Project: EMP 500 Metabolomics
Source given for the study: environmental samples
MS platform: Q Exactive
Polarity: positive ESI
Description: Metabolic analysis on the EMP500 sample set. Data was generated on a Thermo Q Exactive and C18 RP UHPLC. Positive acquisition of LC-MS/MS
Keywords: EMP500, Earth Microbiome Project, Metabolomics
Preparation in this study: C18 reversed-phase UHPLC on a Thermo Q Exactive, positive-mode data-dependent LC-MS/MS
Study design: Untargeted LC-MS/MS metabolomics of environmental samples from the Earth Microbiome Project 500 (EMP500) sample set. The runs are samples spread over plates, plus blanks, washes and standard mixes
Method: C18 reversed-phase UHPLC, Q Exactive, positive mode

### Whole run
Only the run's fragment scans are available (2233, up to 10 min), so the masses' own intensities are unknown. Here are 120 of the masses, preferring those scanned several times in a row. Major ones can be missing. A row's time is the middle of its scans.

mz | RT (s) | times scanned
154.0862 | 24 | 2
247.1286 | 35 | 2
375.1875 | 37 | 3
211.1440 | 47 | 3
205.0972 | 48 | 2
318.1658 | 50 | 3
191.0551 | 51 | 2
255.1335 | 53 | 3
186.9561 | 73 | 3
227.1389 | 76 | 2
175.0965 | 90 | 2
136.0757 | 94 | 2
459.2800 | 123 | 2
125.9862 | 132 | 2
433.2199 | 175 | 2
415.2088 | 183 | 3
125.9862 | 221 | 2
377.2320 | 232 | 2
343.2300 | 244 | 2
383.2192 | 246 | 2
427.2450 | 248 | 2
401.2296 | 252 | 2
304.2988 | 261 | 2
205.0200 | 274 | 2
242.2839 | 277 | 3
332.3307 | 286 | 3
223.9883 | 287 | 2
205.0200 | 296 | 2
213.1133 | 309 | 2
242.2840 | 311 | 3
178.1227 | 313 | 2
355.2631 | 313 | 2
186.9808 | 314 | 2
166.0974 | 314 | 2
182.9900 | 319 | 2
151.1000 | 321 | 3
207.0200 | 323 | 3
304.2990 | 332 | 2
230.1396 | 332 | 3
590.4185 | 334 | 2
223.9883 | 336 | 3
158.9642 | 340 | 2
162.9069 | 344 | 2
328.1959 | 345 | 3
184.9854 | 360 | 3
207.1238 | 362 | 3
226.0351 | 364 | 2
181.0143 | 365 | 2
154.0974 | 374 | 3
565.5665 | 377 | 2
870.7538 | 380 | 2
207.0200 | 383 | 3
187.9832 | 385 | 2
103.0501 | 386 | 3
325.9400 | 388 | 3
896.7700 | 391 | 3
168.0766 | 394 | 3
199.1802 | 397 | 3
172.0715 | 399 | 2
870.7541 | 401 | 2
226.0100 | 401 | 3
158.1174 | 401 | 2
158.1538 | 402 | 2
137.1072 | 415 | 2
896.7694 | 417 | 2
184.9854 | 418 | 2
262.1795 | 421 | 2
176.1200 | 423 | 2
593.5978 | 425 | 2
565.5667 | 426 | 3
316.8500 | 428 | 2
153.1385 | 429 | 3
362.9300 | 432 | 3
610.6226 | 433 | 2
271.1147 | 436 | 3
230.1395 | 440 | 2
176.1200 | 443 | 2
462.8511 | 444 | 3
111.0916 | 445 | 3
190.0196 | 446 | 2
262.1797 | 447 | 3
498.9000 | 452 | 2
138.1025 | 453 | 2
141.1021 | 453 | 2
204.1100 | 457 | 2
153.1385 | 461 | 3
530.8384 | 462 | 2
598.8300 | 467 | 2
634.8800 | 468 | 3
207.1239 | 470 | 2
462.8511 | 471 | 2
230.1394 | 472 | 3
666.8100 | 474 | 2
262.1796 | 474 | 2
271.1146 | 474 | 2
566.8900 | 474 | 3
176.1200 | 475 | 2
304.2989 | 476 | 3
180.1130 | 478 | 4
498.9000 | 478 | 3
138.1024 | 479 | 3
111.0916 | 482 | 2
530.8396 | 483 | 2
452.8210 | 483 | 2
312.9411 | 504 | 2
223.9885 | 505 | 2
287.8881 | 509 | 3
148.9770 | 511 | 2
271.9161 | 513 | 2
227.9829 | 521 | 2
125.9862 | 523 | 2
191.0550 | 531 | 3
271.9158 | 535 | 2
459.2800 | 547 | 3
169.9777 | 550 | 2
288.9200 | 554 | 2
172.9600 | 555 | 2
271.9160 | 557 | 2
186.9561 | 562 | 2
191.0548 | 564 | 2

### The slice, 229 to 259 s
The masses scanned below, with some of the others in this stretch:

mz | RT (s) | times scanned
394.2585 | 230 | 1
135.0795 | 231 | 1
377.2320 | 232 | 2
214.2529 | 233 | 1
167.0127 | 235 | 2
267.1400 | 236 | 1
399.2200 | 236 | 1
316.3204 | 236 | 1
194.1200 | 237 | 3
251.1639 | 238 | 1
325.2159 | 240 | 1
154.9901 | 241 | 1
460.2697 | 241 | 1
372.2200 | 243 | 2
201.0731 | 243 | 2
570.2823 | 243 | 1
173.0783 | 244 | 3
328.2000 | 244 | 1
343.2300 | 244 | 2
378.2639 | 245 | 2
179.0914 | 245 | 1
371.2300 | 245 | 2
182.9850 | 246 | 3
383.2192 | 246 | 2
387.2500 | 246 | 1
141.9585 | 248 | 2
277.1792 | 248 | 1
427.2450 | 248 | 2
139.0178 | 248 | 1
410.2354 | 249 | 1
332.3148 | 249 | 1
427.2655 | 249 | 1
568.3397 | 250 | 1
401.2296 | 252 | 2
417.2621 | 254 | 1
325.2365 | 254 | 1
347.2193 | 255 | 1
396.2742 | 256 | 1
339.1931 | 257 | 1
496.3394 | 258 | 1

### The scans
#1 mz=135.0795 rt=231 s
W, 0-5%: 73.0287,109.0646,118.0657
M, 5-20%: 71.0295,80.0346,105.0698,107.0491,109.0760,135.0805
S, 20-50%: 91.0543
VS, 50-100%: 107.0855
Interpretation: Ion C9H11O+, likely [M+H]+ of C9H10O; structure open. Likely class: Benzene and substituted derivatives.
Possible structures for C9H10O [M+H]+ (probability):
- 2,4-Dimethylbenzaldehyde, Cc1ccc(C=O)c(C)c1: 0.16
- 3,4-Dimethylbenzaldehyde, Cc1ccc(C=O)cc1C: 0.09
- 3,5-Dimethylbenzaldehyde, Cc1cc(C)cc(C=O)c1: 0.05
- 2,3-Dimethylbenzaldehyde, Cc1cccc(C=O)c1C: 0.04
- none of these: 0.66
Peaks:
- 135.0805: precursor
- 109.0646: C7H9O+ (loss of C2H2)
- 107.0855: C8H11+ (loss of CO)
- 107.0491: C7H7O+ (loss of C2H4)
- 105.0698: C8H9+ (loss of CH2O)
- 91.0543: C7H7+ (loss of C2H4O)

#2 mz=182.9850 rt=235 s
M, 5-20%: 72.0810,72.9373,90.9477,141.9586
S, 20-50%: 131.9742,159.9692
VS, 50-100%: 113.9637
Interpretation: Likely inorganic or metal-containing ion.

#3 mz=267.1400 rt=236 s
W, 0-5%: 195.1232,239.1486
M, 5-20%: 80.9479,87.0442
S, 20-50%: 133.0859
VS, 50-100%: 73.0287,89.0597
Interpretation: By mass alone: 89.0597 C4H9O2+, 87.0442 C4H7O2+, 73.0287 C3H5O2+. Commonly read as 89.0597 (polyethylene glycol unit), though other structures fit.

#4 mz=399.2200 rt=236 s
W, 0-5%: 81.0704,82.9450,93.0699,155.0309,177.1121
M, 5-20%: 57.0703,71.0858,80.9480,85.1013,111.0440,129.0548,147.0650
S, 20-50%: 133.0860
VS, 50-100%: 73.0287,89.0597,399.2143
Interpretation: Tentative formulas, best first: C21H35O5S+ 0.69. Assuming C21H35O5S+: assigned ions: 147.0650 C6H11O4+, 129.0548 C6H9O3+, 111.0440 C6H7O2+, 93.0699 C7H9+, 85.1013 C6H13+, 81.0704 C6H9+, 73.0287 C3H5O2+, 71.0858 C5H11+, 57.0703 C4H9+.

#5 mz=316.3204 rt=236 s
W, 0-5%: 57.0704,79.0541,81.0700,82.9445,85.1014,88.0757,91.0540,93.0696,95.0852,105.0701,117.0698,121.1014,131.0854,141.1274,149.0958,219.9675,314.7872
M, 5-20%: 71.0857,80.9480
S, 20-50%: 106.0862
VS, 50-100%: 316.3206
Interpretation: The ion is C19H42NO2+.
Peaks:
- 316.3206: precursor
- 141.1274: C9H17O+
- 121.1014: C9H13+
- 95.0852: C7H11+
- 93.0696: C7H9+
- 85.1014: C6H13+
- 81.0700: C6H9+
- 79.0541: C6H7+
- 71.0857: C5H11+
- 57.0704: C4H9+

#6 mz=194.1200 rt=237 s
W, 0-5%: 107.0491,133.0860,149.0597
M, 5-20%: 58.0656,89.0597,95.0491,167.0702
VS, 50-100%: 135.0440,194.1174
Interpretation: Ion C11H16NO2+, likely [M+H]+ of C11H15NO2; structure open.
Peaks:
- 194.1174: precursor
- 149.0597: C9H9O2+ (loss of C2H7N)
- 135.0440: C8H7O2+ (loss of C3H9N)
- 107.0491: C7H7O+ (loss of C4H9NO)
- 95.0491: C6H7O+ (loss of C5H9NO)
- 58.0656: C3H8N+ (loss of C8H8O2)

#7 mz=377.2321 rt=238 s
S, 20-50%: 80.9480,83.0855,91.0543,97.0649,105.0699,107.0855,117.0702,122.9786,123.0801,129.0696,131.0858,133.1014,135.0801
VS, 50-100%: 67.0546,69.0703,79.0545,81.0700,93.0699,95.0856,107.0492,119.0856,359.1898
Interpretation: The ion is C22H33O5+.
Peaks:
- 135.0801: C9H11O+
- 133.1014: C10H13+
- 131.0858: C10H11+
- 129.0696: C10H9+
- 123.0801: C8H11O+
- 119.0856: C9H11+
- 117.0702: C9H9+
- 107.0855: C8H11+
- 107.0492: C7H7O+
- 105.0699: C8H9+
- 97.0649: C6H9O+
- 95.0856: C7H11+
- 93.0699: C7H9+
- 91.0543: C7H7+
- 83.0855: C6H11+
- 81.0700: C6H9+
- 79.0545: C6H7+
- 69.0703: C5H9+
- 67.0546: C5H7+

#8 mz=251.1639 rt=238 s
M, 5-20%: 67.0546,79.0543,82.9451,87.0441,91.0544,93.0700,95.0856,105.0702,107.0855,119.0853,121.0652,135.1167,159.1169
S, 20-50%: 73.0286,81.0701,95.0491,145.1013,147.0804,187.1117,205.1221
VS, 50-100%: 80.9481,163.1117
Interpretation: Ion C15H23O3+, likely [M+H]+ of C15H22O3; structure open.
Peaks:
- 205.1221: C13H17O2+ (loss of C2H6O)
- 187.1117: C13H15O+
- 163.1117: C11H15O+ (loss of C4H8O2)
- 159.1169: C12H15+ (loss of C3H8O3)
- 147.0804: C10H11O+ (loss of C5H12O2)
- 145.1013: C11H13+ (loss of C4H10O3)
- 135.1167: C10H15+ (loss of C5H8O3)
- 121.0652: C8H9O+ (loss of C7H14O2)
- 119.0853: C9H11+ (loss of C6H12O3)
- 107.0855: C8H11+ (loss of C7H12O3)
- 105.0702: C8H9+ (loss of C7H14O3)
- 95.0856: C7H11+ (loss of C8H12O3)
- 95.0491: C6H7O+ (loss of C9H16O2)
- 93.0700: C7H9+ (loss of C8H14O3)
- 91.0544: C7H7+ (loss of C8H16O3)
- 87.0441: C4H7O2+ (loss of C11H16O)
- 81.0701: C6H9+ (loss of C9H14O3)
- 79.0543: C6H7+ (loss of C9H16O3)
- 73.0286: C3H5O2+ (loss of C12H18O)
- 67.0546: C5H7+ (loss of C10H16O3)

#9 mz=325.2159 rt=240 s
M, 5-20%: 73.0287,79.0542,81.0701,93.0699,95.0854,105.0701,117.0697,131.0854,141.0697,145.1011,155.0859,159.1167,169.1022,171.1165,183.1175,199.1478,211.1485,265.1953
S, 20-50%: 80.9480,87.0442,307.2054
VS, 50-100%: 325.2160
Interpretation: The ion is C22H29O2+.
Peaks:
- 325.2160: precursor
- 307.2054: C22H27O+ (loss of H2O)
- 265.1953: C20H25+ (loss of C2H4O2)
- 211.1485: C16H19+ (loss of C6H10O2)
- 199.1478: C15H19+ (loss of C7H10O2)
- 183.1175: C14H15+ (loss of C8H14O2)
- 171.1165: C13H15+ (loss of C9H14O2)
- 159.1167: C12H15+ (loss of C10H14O2)
- 155.0859: C12H11+ (loss of C10H18O2)
- 145.1011: C11H13+ (loss of C11H16O2)
- 141.0697: C11H9+ (loss of C11H20O2)
- 131.0854: C10H11+ (loss of C12H18O2)
- 117.0697: C9H9+
- 105.0701: C8H9+
- 95.0854: C7H11+
- 93.0699: C7H9+
- 87.0442: C4H7O2+
- 81.0701: C6H9+
- 79.0542: C6H7+
- 73.0287: C3H5O2+

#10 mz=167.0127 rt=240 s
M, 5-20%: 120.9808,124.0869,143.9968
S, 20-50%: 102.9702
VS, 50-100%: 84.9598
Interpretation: Likely inorganic or metal-containing ion.

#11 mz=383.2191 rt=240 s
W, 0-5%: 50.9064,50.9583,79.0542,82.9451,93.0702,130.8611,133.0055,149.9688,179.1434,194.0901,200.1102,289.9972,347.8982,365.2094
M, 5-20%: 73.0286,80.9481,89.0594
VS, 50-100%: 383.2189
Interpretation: Ion C22H32NaO4+, likely [M+Na]+ of C22H32O4; structure open.

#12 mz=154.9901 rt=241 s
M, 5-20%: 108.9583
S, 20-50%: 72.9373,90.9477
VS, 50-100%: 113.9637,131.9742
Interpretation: Likely inorganic or metal-containing ion.

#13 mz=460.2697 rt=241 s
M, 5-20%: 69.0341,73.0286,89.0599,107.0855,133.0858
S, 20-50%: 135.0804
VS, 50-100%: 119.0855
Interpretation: Ion C26H38NO6+, likely [M+NH4]+ of C26H34O6; structure open. This scan alone may not settle the call.
Peaks:
- 135.0804: C9H11O+
- 119.0855: C9H11+
- 107.0855: C8H11+
- 73.0286: C3H5O2+
- 69.0341: C4H5O+

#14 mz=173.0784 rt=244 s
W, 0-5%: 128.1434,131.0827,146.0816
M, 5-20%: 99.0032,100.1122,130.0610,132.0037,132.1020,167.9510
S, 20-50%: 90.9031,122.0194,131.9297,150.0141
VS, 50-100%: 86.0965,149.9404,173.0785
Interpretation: Not annotated.

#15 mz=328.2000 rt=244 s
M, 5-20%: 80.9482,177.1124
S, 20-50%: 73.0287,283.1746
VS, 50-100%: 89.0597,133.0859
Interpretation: Tentative composition C21H27O3+. The selected precursor is its M+1 isotope peak.

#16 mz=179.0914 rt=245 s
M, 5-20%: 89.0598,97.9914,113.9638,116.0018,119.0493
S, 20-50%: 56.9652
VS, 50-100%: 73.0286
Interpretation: Tentative composition C7H15O5+.
Possible structures for C7H14O5 [M+H]+ (probability):
- 2-[2-(2-hydroxyethoxy)ethoxy]ethyl formate, O=COCCOCCOCCO: 0.40
- none of these: 0.60
Peaks:
- 89.0598: C4H9O2+ (loss of C3H6O3)
- 73.0286: C3H5O2+ (loss of C4H10O3)

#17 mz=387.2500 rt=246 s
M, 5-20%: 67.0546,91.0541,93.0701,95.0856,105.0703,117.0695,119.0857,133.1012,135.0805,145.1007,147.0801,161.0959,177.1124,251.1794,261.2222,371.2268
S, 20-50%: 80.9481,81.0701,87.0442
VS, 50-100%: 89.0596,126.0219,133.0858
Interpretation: Tentative composition C22H36NaO4+.
Peaks:
- 261.2222: C18H29O+ (loss of C4H7NaO3)
- 251.1794: C19H23+
- 161.0959: C11H13O+
- 147.0801: C10H11O+
- 145.1007: C11H13+
- 135.0805: C9H11O+
- 133.1012: C10H13+
- 119.0857: C9H11+
- 117.0695: C9H9+
- 105.0703: C8H9+
- 95.0856: C7H11+
- 93.0701: C7H9+
- 91.0541: C7H7+
- 87.0442: C4H7O2+
- 81.0701: C6H9+
- 67.0546: C5H7+

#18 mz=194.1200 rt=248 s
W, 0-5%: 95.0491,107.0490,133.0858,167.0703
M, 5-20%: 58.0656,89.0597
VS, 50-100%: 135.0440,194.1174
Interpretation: Ion C11H16NO2+, likely [M+H]+ of C11H15NO2; structure open.
Possible structures for C11H15NO2 [M+H]+ (probability):
- Butyl 4-aminobenzoate, CCCCOC(=O)c1ccc(N)cc1: 0.20
- pentyl pyridine-4-carboxylate, CCCCCOC(=O)c1ccncc1: 0.04
- none of these: 0.76
Peaks:
- 194.1174: precursor
- 135.0440: C8H7O2+ (loss of C3H9N)
- 107.0490: C7H7O+ (loss of C4H9NO)
- 95.0491: C6H7O+ (loss of C5H9NO)
- 58.0656: C3H8N+ (loss of C8H8O2)

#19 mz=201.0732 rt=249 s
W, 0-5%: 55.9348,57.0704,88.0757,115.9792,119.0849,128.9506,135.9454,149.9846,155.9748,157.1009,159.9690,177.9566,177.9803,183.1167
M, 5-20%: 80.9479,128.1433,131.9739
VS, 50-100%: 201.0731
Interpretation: Likely inorganic or metal-containing ion.

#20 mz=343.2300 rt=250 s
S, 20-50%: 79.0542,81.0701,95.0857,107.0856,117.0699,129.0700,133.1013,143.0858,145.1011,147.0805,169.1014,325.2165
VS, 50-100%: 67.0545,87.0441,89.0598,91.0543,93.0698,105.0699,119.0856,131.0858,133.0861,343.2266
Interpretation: By mass alone: 143.0858 C11H11+, 133.1013 C10H13+, 133.0861 C6H13O3+, 131.0858 C10H11+, 129.0700 C10H9+, 119.0856 C9H11+, 117.0699 C9H9+, 107.0856 C8H11+, 105.0699 C8H9+, 95.0857 C7H11+, 93.0698 C7H9+, 91.0543 C7H7+, 89.0598 C4H9O2+, 87.0441 C4H7O2+, 81.0701 C6H9+, 79.0542 C6H7+, 67.0545 C5H7+. Commonly read as 133.0861 (polyethylene glycol unit), 91.0543 (benzyl or tropylium), 89.0598 (polyethylene glycol unit), though other structures fit.

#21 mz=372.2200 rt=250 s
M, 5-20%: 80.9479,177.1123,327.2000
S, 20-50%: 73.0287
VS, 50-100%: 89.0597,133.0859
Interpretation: Ion C15H34NO9+, likely [M+NH4]+ of C15H30O9; structure open. Likely class: Carboxylic acids and derivatives.
Possible structures for C15H30O9 [M+NH4]+ (probability):
- O=COCCOCCOCCOCCOCCOCCOCCO (in silico): 0.22
- O=C(O)CCOCCOCCOCCOCCOCCOCCO: 0.05
- none of these: 0.73
Peaks:
- 327.2000: C14H31O8+ (loss of CH3NO)
- 177.1123: C8H17O4+ (loss of C7H17NO5)
- 133.0859: C6H13O3+
- 89.0597: C4H9O2+
- 73.0287: C3H5O2+

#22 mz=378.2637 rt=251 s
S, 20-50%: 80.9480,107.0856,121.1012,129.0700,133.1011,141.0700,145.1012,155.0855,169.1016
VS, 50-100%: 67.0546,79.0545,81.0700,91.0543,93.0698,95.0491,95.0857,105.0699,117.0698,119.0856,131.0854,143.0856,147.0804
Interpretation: Comes out with scan 11, and the two masses fit one molecule, C22H32O4, as [M+Na]+ there and [M+NH4]+ here. So this ion is probably C22H36NO4+.
Peaks:
- 169.1016: C13H13+
- 155.0855: C12H11+
- 147.0804: C10H11O+
- 145.1012: C11H13+
- 143.0856: C11H11+
- 141.0700: C11H9+
- 133.1011: C10H13+
- 131.0854: C10H11+
- 129.0700: C10H9+
- 121.1012: C9H13+
- 119.0856: C9H11+
- 117.0698: C9H9+
- 107.0856: C8H11+
- 105.0699: C8H9+
- 95.0857: C7H11+
- 95.0491: C6H7O+
- 93.0698: C7H9+
- 91.0543: C7H7+
- 81.0700: C6H9+
- 79.0545: C6H7+
- 67.0546: C5H7+

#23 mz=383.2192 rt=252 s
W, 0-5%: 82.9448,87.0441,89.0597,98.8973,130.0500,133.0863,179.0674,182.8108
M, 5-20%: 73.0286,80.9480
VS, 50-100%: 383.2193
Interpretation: Tentative composition C22H32NaO4+.
Peaks:
- 383.2193: precursor
- 179.0674: C8H12NaO3+
- 87.0441: C4H7O2+
- 73.0286: C3H5O2+

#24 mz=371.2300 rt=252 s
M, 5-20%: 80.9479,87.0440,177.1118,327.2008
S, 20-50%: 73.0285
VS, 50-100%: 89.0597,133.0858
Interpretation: Likely Octaethylene glycol, OCCOCCOCCOCCOCCOCCOCCOCCO or a close isomer (C16H34O9, [M+H]+).
Possible structures for C16H34O9 [M+H]+ (probability):
- Octaethylene glycol, OCCOCCOCCOCCOCCOCCOCCOCCO: 0.46
- none of these: 0.54
Peaks:
- 327.2008: C14H31O8+ (loss of C2H4O)
- 177.1118: C8H17O4+ (loss of C8H18O5)
- 133.0858: C6H13O3+
- 89.0597: C4H9O2+
- 87.0440: C4H7O2+
- 73.0285: C3H5O2+

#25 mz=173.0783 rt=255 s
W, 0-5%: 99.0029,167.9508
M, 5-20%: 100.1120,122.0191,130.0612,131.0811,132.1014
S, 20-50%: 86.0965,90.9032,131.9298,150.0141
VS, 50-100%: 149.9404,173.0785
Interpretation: By mass alone: 131.0811 C5H11N2O2+.

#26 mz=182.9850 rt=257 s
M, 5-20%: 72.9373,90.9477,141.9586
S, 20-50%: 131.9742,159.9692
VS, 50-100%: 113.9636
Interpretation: Likely inorganic or metal-containing ion.

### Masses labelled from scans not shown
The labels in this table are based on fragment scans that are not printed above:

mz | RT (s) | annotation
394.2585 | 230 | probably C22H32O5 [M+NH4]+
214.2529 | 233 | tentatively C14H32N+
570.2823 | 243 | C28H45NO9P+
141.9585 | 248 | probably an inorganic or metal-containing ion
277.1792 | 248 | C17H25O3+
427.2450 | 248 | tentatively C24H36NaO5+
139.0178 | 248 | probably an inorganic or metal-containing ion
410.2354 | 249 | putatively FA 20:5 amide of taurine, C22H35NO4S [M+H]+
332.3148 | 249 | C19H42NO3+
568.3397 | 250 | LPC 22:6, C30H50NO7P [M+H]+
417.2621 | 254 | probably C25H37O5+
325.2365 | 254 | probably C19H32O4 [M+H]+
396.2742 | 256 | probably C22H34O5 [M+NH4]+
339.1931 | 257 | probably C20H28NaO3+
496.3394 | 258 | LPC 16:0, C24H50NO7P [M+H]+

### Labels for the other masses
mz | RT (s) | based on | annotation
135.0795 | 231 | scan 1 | probably C9H10O [M+H]+
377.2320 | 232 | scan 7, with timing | probably [M+H]+ of the molecule that gives 394.2585 (C22H32O5)
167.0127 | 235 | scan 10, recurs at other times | probably an inorganic or metal-containing ion (perhaps background, or a peak's tail)
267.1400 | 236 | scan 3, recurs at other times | no label (perhaps background, or a peak's tail)
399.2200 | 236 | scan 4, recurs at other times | no label (perhaps background, or a peak's tail)
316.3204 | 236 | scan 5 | C19H42NO2+
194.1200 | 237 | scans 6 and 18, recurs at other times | probably C11H15NO2 [M+H]+ (perhaps background, or a peak's tail)
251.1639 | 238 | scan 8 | probably C15H22O3 [M+H]+
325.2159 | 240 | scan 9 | C22H29O2+
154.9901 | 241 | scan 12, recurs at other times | probably an inorganic or metal-containing ion (perhaps background, or a peak's tail)
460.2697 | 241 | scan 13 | probably C26H34O6 [M+NH4]+
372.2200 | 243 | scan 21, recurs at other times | probably C15H30O9 [M+NH4]+ (perhaps background, or a peak's tail)
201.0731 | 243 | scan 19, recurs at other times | probably an inorganic or metal-containing ion (perhaps background, or a peak's tail)
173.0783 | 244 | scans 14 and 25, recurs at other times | no label (perhaps background, or a peak's tail)
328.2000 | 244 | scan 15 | perhaps an isotope peak of C21H27O3+
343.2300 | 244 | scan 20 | no label
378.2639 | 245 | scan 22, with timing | probably [M+NH4]+ of the molecule that gives 383.2192 (C22H32O4)
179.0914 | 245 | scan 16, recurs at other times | tentatively C7H15O5+ (perhaps background, or a peak's tail)
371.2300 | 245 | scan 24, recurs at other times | likely Octaethylene glycol or an isomer, C16H34O9 [M+H]+, usually a lab contaminant (perhaps background, or a peak's tail)
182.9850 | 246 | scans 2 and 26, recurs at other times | probably an inorganic or metal-containing ion (perhaps background, or a peak's tail)
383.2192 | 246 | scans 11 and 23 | probably C22H32O4 [M+Na]+
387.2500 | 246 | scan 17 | tentatively C22H36NaO4+
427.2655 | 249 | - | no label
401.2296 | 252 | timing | probably [M+Na]+ of the molecule that gives 396.2742 (C22H34O5)
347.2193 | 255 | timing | probably [M+Na]+ of the molecule that gives 325.2365 (C19H32O4)

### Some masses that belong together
- At 230 s, 2 masses probably come from one molecule, C22H32O5: 394.2585 [M+NH4]+ and 377.2320 [M+H]+.
- At 246 s, 2 masses probably come from one molecule, C22H32O4: 383.2192 [M+Na]+ and 378.2639 [M+NH4]+.
- At 254 s, 2 masses probably come from one molecule, C19H32O4: 325.2365 [M+H]+ and 347.2193 [M+Na]+.
- At 256 s, 2 masses probably come from one molecule, C22H34O5: 396.2742 [M+NH4]+ and 401.2296 [M+Na]+.